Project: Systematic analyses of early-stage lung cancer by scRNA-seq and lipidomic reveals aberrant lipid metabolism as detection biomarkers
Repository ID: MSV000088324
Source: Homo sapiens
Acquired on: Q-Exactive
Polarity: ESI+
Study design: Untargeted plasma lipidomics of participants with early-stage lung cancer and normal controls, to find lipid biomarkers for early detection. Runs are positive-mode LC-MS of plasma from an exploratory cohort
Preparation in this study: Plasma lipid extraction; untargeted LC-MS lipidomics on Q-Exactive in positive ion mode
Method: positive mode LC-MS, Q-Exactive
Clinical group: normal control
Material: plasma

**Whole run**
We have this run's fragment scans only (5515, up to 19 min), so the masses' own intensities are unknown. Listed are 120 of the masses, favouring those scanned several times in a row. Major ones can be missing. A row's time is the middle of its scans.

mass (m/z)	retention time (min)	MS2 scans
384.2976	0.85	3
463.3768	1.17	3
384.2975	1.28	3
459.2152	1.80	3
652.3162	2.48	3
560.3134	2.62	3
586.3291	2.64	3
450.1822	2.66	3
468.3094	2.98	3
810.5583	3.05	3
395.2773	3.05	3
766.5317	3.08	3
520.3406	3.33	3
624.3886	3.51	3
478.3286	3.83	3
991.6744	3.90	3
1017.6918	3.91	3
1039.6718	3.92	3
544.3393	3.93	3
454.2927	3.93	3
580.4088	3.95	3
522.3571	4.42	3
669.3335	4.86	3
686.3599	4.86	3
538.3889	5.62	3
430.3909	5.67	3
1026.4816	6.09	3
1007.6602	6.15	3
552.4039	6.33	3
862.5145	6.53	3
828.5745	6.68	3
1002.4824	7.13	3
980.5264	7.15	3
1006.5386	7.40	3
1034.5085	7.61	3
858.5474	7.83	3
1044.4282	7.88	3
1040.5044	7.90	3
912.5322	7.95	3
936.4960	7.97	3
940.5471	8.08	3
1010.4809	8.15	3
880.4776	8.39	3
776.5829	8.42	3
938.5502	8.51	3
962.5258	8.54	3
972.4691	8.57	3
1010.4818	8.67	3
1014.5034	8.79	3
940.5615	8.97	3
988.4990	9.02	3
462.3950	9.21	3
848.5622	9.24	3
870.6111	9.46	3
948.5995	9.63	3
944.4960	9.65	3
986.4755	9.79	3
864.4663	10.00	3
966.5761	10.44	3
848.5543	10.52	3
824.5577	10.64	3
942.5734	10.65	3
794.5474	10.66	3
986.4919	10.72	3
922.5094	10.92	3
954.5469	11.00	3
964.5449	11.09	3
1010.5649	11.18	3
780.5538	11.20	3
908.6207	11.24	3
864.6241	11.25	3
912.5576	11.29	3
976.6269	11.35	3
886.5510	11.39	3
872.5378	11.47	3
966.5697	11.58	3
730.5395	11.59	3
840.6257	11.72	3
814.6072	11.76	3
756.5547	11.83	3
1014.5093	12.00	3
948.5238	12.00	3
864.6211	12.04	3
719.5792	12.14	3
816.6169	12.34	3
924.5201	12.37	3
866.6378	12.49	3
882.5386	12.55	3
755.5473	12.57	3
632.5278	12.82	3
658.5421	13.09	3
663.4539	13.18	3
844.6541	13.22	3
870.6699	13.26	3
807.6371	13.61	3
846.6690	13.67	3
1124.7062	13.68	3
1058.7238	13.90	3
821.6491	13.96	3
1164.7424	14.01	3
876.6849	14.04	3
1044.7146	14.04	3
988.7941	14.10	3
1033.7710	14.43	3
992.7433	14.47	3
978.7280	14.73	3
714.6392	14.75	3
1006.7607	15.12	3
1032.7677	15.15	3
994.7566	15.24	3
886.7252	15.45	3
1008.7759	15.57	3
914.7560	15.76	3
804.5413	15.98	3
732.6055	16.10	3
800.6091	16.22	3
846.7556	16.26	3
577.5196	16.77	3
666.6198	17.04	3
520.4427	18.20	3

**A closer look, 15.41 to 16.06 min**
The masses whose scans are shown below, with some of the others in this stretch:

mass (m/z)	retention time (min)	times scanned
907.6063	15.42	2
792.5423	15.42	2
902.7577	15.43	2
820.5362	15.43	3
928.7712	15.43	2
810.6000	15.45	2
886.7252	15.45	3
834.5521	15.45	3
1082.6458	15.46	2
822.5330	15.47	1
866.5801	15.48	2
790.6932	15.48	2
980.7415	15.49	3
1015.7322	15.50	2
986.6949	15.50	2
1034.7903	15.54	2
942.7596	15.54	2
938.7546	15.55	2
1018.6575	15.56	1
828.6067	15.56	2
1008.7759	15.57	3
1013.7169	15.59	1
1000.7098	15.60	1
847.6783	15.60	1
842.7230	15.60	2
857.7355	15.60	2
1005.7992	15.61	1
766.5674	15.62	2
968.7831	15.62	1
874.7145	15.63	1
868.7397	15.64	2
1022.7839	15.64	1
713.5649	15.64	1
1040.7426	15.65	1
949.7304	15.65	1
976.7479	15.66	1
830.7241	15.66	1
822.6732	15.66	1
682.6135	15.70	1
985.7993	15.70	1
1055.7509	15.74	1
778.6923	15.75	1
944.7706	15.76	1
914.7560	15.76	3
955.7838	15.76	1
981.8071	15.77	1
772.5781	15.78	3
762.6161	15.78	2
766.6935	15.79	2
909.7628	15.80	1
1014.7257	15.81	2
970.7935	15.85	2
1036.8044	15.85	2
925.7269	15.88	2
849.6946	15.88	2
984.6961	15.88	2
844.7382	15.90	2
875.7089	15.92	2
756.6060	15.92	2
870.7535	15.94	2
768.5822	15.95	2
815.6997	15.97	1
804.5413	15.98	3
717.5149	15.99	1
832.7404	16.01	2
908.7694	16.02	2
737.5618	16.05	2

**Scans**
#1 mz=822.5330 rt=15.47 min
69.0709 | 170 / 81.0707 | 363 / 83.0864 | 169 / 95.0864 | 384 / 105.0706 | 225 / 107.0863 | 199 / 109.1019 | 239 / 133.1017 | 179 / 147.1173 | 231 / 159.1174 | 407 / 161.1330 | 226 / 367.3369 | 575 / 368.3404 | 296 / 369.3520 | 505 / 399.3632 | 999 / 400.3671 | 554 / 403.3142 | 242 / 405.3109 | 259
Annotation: Low-mass fragments fit 109.1019 C8H13+, 107.0863 C8H11+, 105.0706 C8H9+, 95.0864 C7H11+, 83.0864 C6H11+, 81.0707 C6H9+, 69.0709 C5H9+.

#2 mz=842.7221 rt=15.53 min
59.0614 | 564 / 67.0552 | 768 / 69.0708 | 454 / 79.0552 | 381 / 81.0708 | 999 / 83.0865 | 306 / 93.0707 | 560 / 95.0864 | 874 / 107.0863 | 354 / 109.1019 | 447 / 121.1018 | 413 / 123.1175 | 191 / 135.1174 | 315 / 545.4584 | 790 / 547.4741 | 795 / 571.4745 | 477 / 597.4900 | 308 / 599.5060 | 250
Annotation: [M+NH4]+ of TG 50:5, C53H92O6 (rule-based lipid annotation). Only the total of carbons and double bonds is known.
Peak assignments: 599.5060 = C39H67O4+ | 597.4900 = C39H65O4+ | 571.4745 = C37H63O4+ | 547.4741 = C35H63O4+ | 545.4584 = C35H61O4+ | 135.1174 = C10H15+ | 123.1175 = C9H15+ | 121.1018 = C9H13+ | 109.1019 = C8H13+ | 107.0863 = C8H11+ | 95.0864 = C7H11+ | 93.0707 = C7H9+ | 83.0865 = C6H11+ | 81.0708 = C6H9+ | 79.0552 = C6H7+ | 69.0708 = C5H9+ | 67.0552 = C5H7+

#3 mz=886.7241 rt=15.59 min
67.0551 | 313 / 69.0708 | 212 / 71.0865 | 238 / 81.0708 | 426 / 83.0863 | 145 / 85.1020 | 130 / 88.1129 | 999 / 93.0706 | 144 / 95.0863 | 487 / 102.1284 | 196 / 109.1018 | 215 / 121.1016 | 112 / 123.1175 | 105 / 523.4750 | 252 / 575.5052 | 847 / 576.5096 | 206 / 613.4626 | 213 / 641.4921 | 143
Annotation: Low-mass fragments fit 123.1175 C9H15+, 109.1018 C8H13+, 102.1284 C6H16N+, 95.0863 C7H11+, 93.0706 C7H9+, 88.1129 C5H14N+, 85.1020 C6H13+, 83.0863 C6H11+, 81.0708 C6H9+, 71.0865 C5H11+, 69.0708 C5H9+, 67.0551 C5H7+.

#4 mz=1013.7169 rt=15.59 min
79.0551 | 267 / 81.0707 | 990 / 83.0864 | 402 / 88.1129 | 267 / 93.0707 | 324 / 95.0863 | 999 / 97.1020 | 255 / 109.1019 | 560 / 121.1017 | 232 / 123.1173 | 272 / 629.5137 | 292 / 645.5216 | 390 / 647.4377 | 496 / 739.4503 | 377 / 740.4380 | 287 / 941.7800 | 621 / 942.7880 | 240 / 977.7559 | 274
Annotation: Low-mass fragments fit 123.1173 C9H15+, 121.1017 C9H13+, 109.1019 C8H13+, 97.1020 C7H13+, 95.0863 C7H11+, 93.0707 C7H9+, 88.1129 C5H14N+, 83.0864 C6H11+, 81.0707 C6H9+, 79.0551 C6H7+.

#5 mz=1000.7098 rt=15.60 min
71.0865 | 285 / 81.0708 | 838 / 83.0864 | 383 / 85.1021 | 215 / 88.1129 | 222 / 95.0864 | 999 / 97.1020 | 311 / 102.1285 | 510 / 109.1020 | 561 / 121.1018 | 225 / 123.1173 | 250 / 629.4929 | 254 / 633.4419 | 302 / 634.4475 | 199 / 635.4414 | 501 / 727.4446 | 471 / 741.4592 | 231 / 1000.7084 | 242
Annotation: Low-mass fragments fit 123.1173 C9H15+, 121.1018 C9H13+, 109.1020 C8H13+, 102.1285 C6H16N+, 97.1020 C7H13+, 95.0864 C7H11+, 88.1129 C5H14N+, 85.1021 C6H13+, 83.0864 C6H11+, 81.0708 C6H9+, 71.0865 C5H11+.

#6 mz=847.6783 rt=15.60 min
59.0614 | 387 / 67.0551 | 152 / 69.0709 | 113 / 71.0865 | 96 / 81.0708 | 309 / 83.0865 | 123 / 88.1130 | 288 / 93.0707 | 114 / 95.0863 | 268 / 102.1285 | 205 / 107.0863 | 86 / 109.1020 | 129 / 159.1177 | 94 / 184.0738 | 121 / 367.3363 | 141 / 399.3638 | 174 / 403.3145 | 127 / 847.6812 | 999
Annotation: Elutes with scan 2, and together they fit one molecule, C53H92O6, as [M+NH4]+ there and [M+Na]+ here. Going by this scan only: Low-mass fragments fit 159.1177 C12H15+, 109.1020 C8H13+, 107.0863 C8H11+, 102.1285 C6H16N+, 95.0863 C7H11+, 93.0707 C7H9+, 88.1130 C5H14N+, 83.0865 C6H11+, 81.0708 C6H9+, 71.0865 C5H11+, 69.0709 C5H9+, 67.0551 C5H7+, 59.0614 C2H7N2+.

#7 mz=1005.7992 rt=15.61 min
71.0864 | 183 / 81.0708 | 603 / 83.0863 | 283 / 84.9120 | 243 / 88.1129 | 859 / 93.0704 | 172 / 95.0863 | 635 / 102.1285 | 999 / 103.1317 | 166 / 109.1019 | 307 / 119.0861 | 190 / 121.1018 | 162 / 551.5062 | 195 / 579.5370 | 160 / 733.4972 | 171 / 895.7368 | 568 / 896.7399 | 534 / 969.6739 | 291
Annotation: Low-mass fragments fit 121.1018 C9H13+, 119.0861 C9H11+, 109.1019 C8H13+, 102.1285 C6H16N+, 95.0863 C7H11+, 93.0704 C7H9+, 88.1129 C5H14N+, 83.0863 C6H11+, 81.0708 C6H9+, 71.0864 C5H11+.

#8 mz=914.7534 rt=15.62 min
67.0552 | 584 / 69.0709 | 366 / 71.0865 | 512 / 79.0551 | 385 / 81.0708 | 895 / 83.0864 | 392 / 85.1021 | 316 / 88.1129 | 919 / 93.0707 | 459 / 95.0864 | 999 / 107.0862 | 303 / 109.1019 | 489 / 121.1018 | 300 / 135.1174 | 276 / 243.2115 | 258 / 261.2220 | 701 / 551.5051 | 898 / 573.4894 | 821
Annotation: Low-mass fragments fit 135.1174 C10H15+, 121.1018 C9H13+, 109.1019 C8H13+, 107.0862 C8H11+, 95.0864 C7H11+, 93.0707 C7H9+, 88.1129 C5H14N+, 85.1021 C6H13+, 83.0864 C6H11+, 81.0708 C6H9+, 79.0551 C6H7+, 71.0865 C5H11+, 69.0709 C5H9+, 67.0552 C5H7+.

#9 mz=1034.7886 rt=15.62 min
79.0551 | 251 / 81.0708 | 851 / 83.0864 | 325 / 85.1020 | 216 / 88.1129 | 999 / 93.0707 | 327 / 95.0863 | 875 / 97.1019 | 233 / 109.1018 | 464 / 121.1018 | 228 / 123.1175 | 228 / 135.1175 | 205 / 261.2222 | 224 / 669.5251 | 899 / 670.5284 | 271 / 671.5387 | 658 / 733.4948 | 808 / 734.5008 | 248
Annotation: Low-mass fragments fit 135.1175 C10H15+, 123.1175 C9H15+, 121.1018 C9H13+, 109.1018 C8H13+, 97.1019 C7H13+, 95.0863 C7H11+, 93.0707 C7H9+, 88.1129 C5H14N+, 85.1020 C6H13+, 83.0864 C6H11+, 81.0708 C6H9+, 79.0551 C6H7+.

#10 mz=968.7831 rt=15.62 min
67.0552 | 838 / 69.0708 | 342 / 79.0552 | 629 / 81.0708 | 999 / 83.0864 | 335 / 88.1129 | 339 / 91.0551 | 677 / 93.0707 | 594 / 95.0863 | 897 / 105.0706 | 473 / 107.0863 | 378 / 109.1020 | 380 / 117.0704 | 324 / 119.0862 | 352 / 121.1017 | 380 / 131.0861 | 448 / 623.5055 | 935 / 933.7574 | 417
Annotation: Low-mass fragments fit 131.0861 C10H11+, 121.1017 C9H13+, 119.0862 C9H11+, 117.0704 C9H9+, 109.1020 C8H13+, 107.0863 C8H11+, 105.0706 C8H9+, 95.0863 C7H11+, 93.0707 C7H9+, 91.0551 C7H7+, 88.1129 C5H14N+, 83.0864 C6H11+, 81.0708 C6H9+, 79.0552 C6H7+, 69.0708 C5H9+, 67.0552 C5H7+. Often a marker: 91.0551 (benzyl or tropylium); isomers are possible.

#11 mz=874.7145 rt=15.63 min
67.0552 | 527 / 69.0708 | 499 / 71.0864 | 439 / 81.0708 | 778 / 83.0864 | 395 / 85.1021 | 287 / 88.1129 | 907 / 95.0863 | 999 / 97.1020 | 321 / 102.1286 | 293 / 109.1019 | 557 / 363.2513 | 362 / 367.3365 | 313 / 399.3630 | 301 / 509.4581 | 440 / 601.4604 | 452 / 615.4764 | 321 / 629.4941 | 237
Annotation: Low-mass fragments fit 109.1019 C8H13+, 102.1286 C6H16N+, 97.1020 C7H13+, 95.0863 C7H11+, 88.1129 C5H14N+, 85.1021 C6H13+, 83.0864 C6H11+, 81.0708 C6H9+, 71.0864 C5H11+, 69.0708 C5H9+, 67.0552 C5H7+.

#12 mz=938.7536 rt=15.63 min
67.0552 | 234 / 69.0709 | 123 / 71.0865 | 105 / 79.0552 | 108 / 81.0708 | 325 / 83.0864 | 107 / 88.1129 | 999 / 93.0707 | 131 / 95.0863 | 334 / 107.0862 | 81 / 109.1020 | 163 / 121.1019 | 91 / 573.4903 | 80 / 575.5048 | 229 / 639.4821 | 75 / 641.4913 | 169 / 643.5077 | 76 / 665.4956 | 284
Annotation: Likely formula C29H48O4 ([2M+NH4]+, ion C58H100NO8+). This ion alone may not settle the call.
Peak assignments: 575.5048 = C37H67O4+ | 573.4903 = C37H65O4+ | 121.1019 = C9H13+ | 109.1020 = C8H13+ | 107.0862 = C8H11+ | 95.0863 = C7H11+ | 93.0707 = C7H9+ | 88.1129 = C5H14N+ | 83.0864 = C6H11+ | 81.0708 = C6H9+ | 79.0552 = C6H7+ | 71.0865 = C5H11+ | 69.0709 = C5H9+ | 67.0552 = C5H7+

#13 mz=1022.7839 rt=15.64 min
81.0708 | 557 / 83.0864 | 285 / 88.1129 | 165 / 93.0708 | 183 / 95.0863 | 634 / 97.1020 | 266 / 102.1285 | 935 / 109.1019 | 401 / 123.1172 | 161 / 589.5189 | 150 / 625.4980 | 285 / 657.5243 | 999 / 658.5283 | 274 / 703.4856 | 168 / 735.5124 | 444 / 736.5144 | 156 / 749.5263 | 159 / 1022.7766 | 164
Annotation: Low-mass fragments fit 109.1019 C8H13+, 102.1285 C6H16N+, 97.1020 C7H13+, 95.0863 C7H11+, 93.0708 C7H9+, 88.1129 C5H14N+, 83.0864 C6H11+, 81.0708 C6H9+.

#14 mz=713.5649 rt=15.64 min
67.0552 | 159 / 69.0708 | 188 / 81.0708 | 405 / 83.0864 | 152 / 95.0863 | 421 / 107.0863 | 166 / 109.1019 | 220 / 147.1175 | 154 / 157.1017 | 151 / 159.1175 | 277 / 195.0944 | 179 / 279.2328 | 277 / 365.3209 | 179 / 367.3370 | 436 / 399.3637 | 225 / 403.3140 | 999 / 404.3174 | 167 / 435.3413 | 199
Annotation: Low-mass fragments fit 147.1175 C11H15+, 109.1019 C8H13+, 107.0863 C8H11+, 95.0863 C7H11+, 83.0864 C6H11+, 81.0708 C6H9+, 69.0708 C5H9+, 67.0552 C5H7+.

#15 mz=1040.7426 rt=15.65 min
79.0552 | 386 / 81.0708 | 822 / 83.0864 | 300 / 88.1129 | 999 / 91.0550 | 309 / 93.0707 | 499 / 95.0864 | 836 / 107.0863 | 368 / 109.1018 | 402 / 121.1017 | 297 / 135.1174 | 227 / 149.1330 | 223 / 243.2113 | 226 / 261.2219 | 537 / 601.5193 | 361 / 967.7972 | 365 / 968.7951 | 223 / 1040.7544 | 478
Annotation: Low-mass fragments fit 121.1017 C9H13+, 109.1018 C8H13+, 107.0863 C8H11+, 95.0864 C7H11+, 93.0707 C7H9+, 91.0550 C7H7+, 88.1129 C5H14N+, 83.0864 C6H11+, 81.0708 C6H9+, 79.0552 C6H7+. Often a marker: 91.0550 (benzyl or tropylium); isomers are possible.

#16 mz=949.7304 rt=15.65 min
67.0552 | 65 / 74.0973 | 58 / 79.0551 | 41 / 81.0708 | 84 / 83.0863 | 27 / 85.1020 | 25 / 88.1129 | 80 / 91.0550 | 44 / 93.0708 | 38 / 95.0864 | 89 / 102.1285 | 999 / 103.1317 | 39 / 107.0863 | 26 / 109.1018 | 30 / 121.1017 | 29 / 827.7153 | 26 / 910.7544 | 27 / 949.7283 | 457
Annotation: Best ion formula, uncertain: C61H98NaO6+. A better scan would help confirm this. Some main peaks are unassigned, so the spectrum may be mixed.

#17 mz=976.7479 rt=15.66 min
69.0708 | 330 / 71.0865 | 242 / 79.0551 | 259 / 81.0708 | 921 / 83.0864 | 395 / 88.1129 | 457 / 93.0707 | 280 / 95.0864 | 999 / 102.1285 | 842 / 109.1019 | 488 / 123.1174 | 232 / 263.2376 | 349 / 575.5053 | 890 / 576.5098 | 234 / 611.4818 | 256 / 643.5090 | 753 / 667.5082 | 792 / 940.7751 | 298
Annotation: Losses from the precursor: HCl to 940.7751. Low-mass fragments fit 123.1174 C9H15+, 109.1019 C8H13+, 102.1285 C6H16N+, 95.0864 C7H11+, 93.0707 C7H9+, 88.1129 C5H14N+, 83.0864 C6H11+, 81.0708 C6H9+, 79.0551 C6H7+, 71.0865 C5H11+, 69.0708 C5H9+.

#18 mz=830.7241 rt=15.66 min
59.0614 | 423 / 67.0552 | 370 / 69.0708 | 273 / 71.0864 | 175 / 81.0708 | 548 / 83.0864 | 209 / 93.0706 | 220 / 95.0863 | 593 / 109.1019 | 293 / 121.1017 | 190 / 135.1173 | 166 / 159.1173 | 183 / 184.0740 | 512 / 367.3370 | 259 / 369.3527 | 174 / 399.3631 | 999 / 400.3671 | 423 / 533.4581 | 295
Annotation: [M+NH4]+ of TG 49:4, C52H92O6 (rule-based lipid annotation).
Peak assignments: 533.4581 = C34H61O4+ | 399.3631 = C28H47O+ | 369.3527 = C27H45+ | 367.3370 = C27H43+ | 159.1173 = C12H15+ | 135.1173 = C10H15+ | 121.1017 = C9H13+ | 109.1019 = C8H13+ | 95.0863 = C7H11+ | 93.0706 = C7H9+ | 83.0864 = C6H11+ | 81.0708 = C6H9+ | 71.0864 = C5H11+ | 69.0708 = C5H9+ | 67.0552 = C5H7+

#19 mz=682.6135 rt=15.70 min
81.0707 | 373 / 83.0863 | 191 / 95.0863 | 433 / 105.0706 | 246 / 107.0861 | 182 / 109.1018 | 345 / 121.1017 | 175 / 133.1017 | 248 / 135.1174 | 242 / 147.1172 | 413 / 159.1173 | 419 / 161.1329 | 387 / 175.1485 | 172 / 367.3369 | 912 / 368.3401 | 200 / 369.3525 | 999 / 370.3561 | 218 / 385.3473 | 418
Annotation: Likely formula C45H76O3 ([M+NH4]+, ion C45H80NO3+). Class: Steroids and steroid derivatives.
Peak assignments: 385.3473 = C27H45O+ | 369.3525 = C27H45+ | 367.3369 = C27H43+ | 175.1485 = C13H19+ | 161.1329 = C12H17+ | 159.1173 = C12H15+ | 147.1172 = C11H15+ | 135.1174 = C10H15+ | 133.1017 = C10H13+ | 121.1017 = C9H13+ | 109.1018 = C8H13+ | 107.0861 = C8H11+ | 105.0706 = C8H9+ | 95.0863 = C7H11+ | 83.0863 = C6H11+ | 81.0707 = C6H9+

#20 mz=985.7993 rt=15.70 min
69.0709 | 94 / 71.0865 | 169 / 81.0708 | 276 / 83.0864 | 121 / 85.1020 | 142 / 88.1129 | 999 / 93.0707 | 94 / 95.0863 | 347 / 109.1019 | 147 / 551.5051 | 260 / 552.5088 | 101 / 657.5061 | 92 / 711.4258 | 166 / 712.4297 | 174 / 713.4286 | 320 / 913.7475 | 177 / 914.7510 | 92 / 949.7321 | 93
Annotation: Ion formula C63H105N2O6+; adduct and structure open. This ion alone may not settle the call.
Peak assignments: 914.7510 = C63H96NO3+ | 913.7475 = C59H97N2O5+ (loss of C4H8O) | 657.5061 = C43H65N2O3+ | 551.5051 = C35H67O4+ | 109.1019 = C8H13+ | 95.0863 = C7H11+ | 93.0707 = C7H9+ | 88.1129 = C5H14N+ | 85.1020 = C6H13+ | 83.0864 = C6H11+ | 81.0708 = C6H9+ | 71.0865 = C5H11+ | 69.0709 = C5H9+

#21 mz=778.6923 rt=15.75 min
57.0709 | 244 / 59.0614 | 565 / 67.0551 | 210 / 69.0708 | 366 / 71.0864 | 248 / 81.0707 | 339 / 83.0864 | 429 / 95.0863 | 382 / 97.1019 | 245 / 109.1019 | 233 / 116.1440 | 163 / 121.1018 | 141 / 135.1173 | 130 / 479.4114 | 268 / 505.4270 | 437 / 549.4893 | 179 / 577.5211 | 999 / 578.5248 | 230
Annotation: Ion formula C48H92NO6+; adduct and structure open. Class: Glycerolipids.
Peak assignments: 577.5211 = C37H69O4+ | 549.4893 = C35H65O4+ | 505.4270 = C32H57O4+ | 479.4114 = C30H55O4+ | 135.1173 = C10H15+ | 121.1018 = C9H13+ | 109.1019 = C8H13+ | 97.1019 = C7H13+ | 95.0863 = C7H11+ | 83.0864 = C6H11+ | 81.0707 = C6H9+ | 71.0864 = C5H11+ | 69.0708 = C5H9+ | 67.0551 = C5H7+ | 57.0709 = C4H9+

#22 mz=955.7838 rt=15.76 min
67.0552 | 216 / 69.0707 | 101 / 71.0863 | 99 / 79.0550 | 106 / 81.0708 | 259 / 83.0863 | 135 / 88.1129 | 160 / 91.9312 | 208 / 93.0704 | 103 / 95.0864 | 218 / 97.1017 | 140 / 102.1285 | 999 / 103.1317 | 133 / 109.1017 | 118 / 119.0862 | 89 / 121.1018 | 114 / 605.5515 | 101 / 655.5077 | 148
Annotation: Low-mass fragments fit 121.1018 C9H13+, 119.0862 C9H11+, 109.1017 C8H13+, 102.1285 C6H16N+, 97.1017 C7H13+, 95.0864 C7H11+, 93.0704 C7H9+, 88.1129 C5H14N+, 83.0863 C6H11+, 81.0708 C6H9+, 79.0550 C6H7+, 71.0863 C5H11+, 69.0707 C5H9+, 67.0552 C5H7+.

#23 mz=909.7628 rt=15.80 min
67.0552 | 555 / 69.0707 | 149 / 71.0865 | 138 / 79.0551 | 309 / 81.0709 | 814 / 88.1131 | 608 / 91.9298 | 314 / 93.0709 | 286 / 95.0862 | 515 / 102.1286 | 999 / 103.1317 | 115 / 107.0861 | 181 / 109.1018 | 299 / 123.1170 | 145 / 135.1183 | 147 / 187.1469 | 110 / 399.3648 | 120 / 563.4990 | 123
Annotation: Best ion formula, uncertain: C57H101N2O6+. This ion alone may not settle the call.
Peak assignments: 399.3648 = C28H47O+ | 187.1469 = C9H19N2O2+ | 135.1183 = C10H15+ | 123.1170 = C9H15+ | 109.1018 = C8H13+ | 107.0861 = C8H11+ | 102.1286 = C6H16N+ | 95.0862 = C7H11+ | 93.0709 = C7H9+ | 88.1131 = C5H14N+ | 81.0709 = C6H9+ | 79.0551 = C6H7+ | 71.0865 = C5H11+ | 69.0707 = C5H9+ | 67.0552 = C5H7+

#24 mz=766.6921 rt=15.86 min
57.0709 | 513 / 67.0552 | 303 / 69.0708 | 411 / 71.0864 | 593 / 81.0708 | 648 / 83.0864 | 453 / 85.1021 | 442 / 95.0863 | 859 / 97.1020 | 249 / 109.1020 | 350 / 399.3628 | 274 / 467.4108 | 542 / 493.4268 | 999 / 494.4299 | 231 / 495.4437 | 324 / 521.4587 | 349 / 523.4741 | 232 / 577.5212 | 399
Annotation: Lipid: TG 44:1 (C47H88O6, [M+NH4]+). Sum composition; the individual chains are not resolved.
Peak assignments: 577.5212 = C37H69O4+ | 523.4741 = C33H63O4+ | 521.4587 = C33H61O4+ | 495.4437 = C31H59O4+ | 493.4268 = C31H57O4+ | 467.4108 = C29H55O4+ | 399.3628 = C28H47O+ | 109.1020 = C8H13+ | 97.1020 = C7H13+ | 95.0863 = C7H11+ | 85.1021 = C6H13+ | 83.0864 = C6H11+ | 81.0708 = C6H9+ | 71.0864 = C5H11+ | 69.0708 = C5H9+ | 67.0552 = C5H7+ | 57.0709 = C4H9+

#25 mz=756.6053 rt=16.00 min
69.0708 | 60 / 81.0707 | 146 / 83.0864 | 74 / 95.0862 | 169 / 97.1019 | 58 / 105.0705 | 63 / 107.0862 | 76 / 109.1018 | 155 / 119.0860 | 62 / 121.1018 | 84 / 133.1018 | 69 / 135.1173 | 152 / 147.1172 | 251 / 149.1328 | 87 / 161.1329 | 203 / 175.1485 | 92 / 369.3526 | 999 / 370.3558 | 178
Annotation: Low-mass fragments fit 133.1018 C10H13+, 121.1018 C9H13+, 119.0860 C9H11+, 109.1018 C8H13+, 107.0862 C8H11+, 105.0705 C8H9+, 97.1019 C7H13+, 95.0862 C7H11+, 83.0864 C6H11+, 81.0707 C6H9+, 69.0708 C5H9+.

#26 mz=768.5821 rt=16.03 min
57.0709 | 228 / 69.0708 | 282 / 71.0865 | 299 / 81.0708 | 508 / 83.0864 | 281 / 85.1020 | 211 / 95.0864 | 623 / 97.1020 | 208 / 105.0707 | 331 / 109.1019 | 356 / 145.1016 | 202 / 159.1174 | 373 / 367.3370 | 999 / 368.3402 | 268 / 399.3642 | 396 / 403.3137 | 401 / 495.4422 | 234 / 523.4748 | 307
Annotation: Best ion formula, uncertain: C40H82NO12+. The call may need more than this one scan.
Peak assignments: 399.3642 = C28H47O+ | 367.3370 = C27H43+ | 159.1174 = C12H15+ | 145.1016 = C11H13+ | 109.1019 = C8H13+ | 105.0707 = C8H9+ | 97.1020 = C7H13+ | 95.0864 = C7H11+ | 85.1020 = C6H13+ | 83.0864 = C6H11+ | 81.0708 = C6H9+ | 71.0865 = C5H11+ | 69.0708 = C5H9+ | 57.0709 = C4H9+

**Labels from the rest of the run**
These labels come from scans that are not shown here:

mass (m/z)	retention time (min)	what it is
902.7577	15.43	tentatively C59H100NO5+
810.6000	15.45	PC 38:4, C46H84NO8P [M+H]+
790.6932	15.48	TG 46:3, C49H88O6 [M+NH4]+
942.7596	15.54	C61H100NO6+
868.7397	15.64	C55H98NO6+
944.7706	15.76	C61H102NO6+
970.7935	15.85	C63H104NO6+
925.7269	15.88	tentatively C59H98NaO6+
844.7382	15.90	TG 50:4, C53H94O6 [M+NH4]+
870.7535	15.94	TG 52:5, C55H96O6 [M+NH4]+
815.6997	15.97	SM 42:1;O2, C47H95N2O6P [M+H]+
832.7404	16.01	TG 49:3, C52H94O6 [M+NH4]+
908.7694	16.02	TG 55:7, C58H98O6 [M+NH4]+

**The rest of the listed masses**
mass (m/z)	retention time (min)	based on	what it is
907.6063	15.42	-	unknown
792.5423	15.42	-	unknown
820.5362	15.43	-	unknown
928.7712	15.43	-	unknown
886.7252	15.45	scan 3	unknown
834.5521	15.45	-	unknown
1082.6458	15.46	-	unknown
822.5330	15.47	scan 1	unknown
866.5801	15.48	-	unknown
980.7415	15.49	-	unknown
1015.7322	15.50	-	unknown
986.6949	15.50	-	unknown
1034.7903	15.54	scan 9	unknown
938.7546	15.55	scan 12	probably C29H48O4 [2M+NH4]+
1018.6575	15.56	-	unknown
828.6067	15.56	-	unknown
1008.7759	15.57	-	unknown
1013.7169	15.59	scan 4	unknown
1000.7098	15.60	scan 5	unknown
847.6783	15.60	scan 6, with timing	probably [M+Na]+ of the molecule that gives 842.7230 (TG 50:5)
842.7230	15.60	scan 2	TG 50:5, C53H92O6 [M+NH4]+
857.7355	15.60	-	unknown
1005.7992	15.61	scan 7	unknown
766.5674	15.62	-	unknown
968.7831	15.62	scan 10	unknown
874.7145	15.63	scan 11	unknown
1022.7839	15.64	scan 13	unknown
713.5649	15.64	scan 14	unknown
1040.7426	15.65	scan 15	unknown
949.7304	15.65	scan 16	tentatively C61H98NaO6+ (the spectrum may be mixed)
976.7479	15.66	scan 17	unknown
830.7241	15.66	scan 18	TG 49:4, C52H92O6 [M+NH4]+
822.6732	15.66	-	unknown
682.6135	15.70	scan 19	probably C45H76O3 [M+NH4]+
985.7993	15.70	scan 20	probably C63H105N2O6+
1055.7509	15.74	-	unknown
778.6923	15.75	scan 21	C48H92NO6+
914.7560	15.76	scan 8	unknown
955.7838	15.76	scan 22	unknown
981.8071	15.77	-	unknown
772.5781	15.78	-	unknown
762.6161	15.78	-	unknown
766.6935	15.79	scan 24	TG 44:1, C47H88O6 [M+NH4]+
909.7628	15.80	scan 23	tentatively C57H101N2O6+
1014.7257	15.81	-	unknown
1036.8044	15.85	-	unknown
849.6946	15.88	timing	probably [M+Na]+ of the molecule that gives 844.7382 (TG 50:4)
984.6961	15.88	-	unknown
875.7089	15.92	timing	probably [M+Na]+ of the molecule that gives 870.7535 (TG 52:5)
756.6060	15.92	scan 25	unknown
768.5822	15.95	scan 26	tentatively C40H82NO12+
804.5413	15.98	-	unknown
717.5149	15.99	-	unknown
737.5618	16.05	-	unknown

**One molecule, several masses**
- At 15.60 min, 2 masses probably come from one molecule, TG 50:5 (C53H92O6): 842.7230 [M+NH4]+ and 847.6783 [M+Na]+.
- At 15.90 min, 2 masses probably come from one molecule, TG 50:4 (C53H94O6): 844.7382 [M+NH4]+ and 849.6946 [M+Na]+.
- At 15.94 min, 2 masses probably come from one molecule, TG 52:5 (C55H96O6): 870.7535 [M+NH4]+ and 875.7089 [M+Na]+.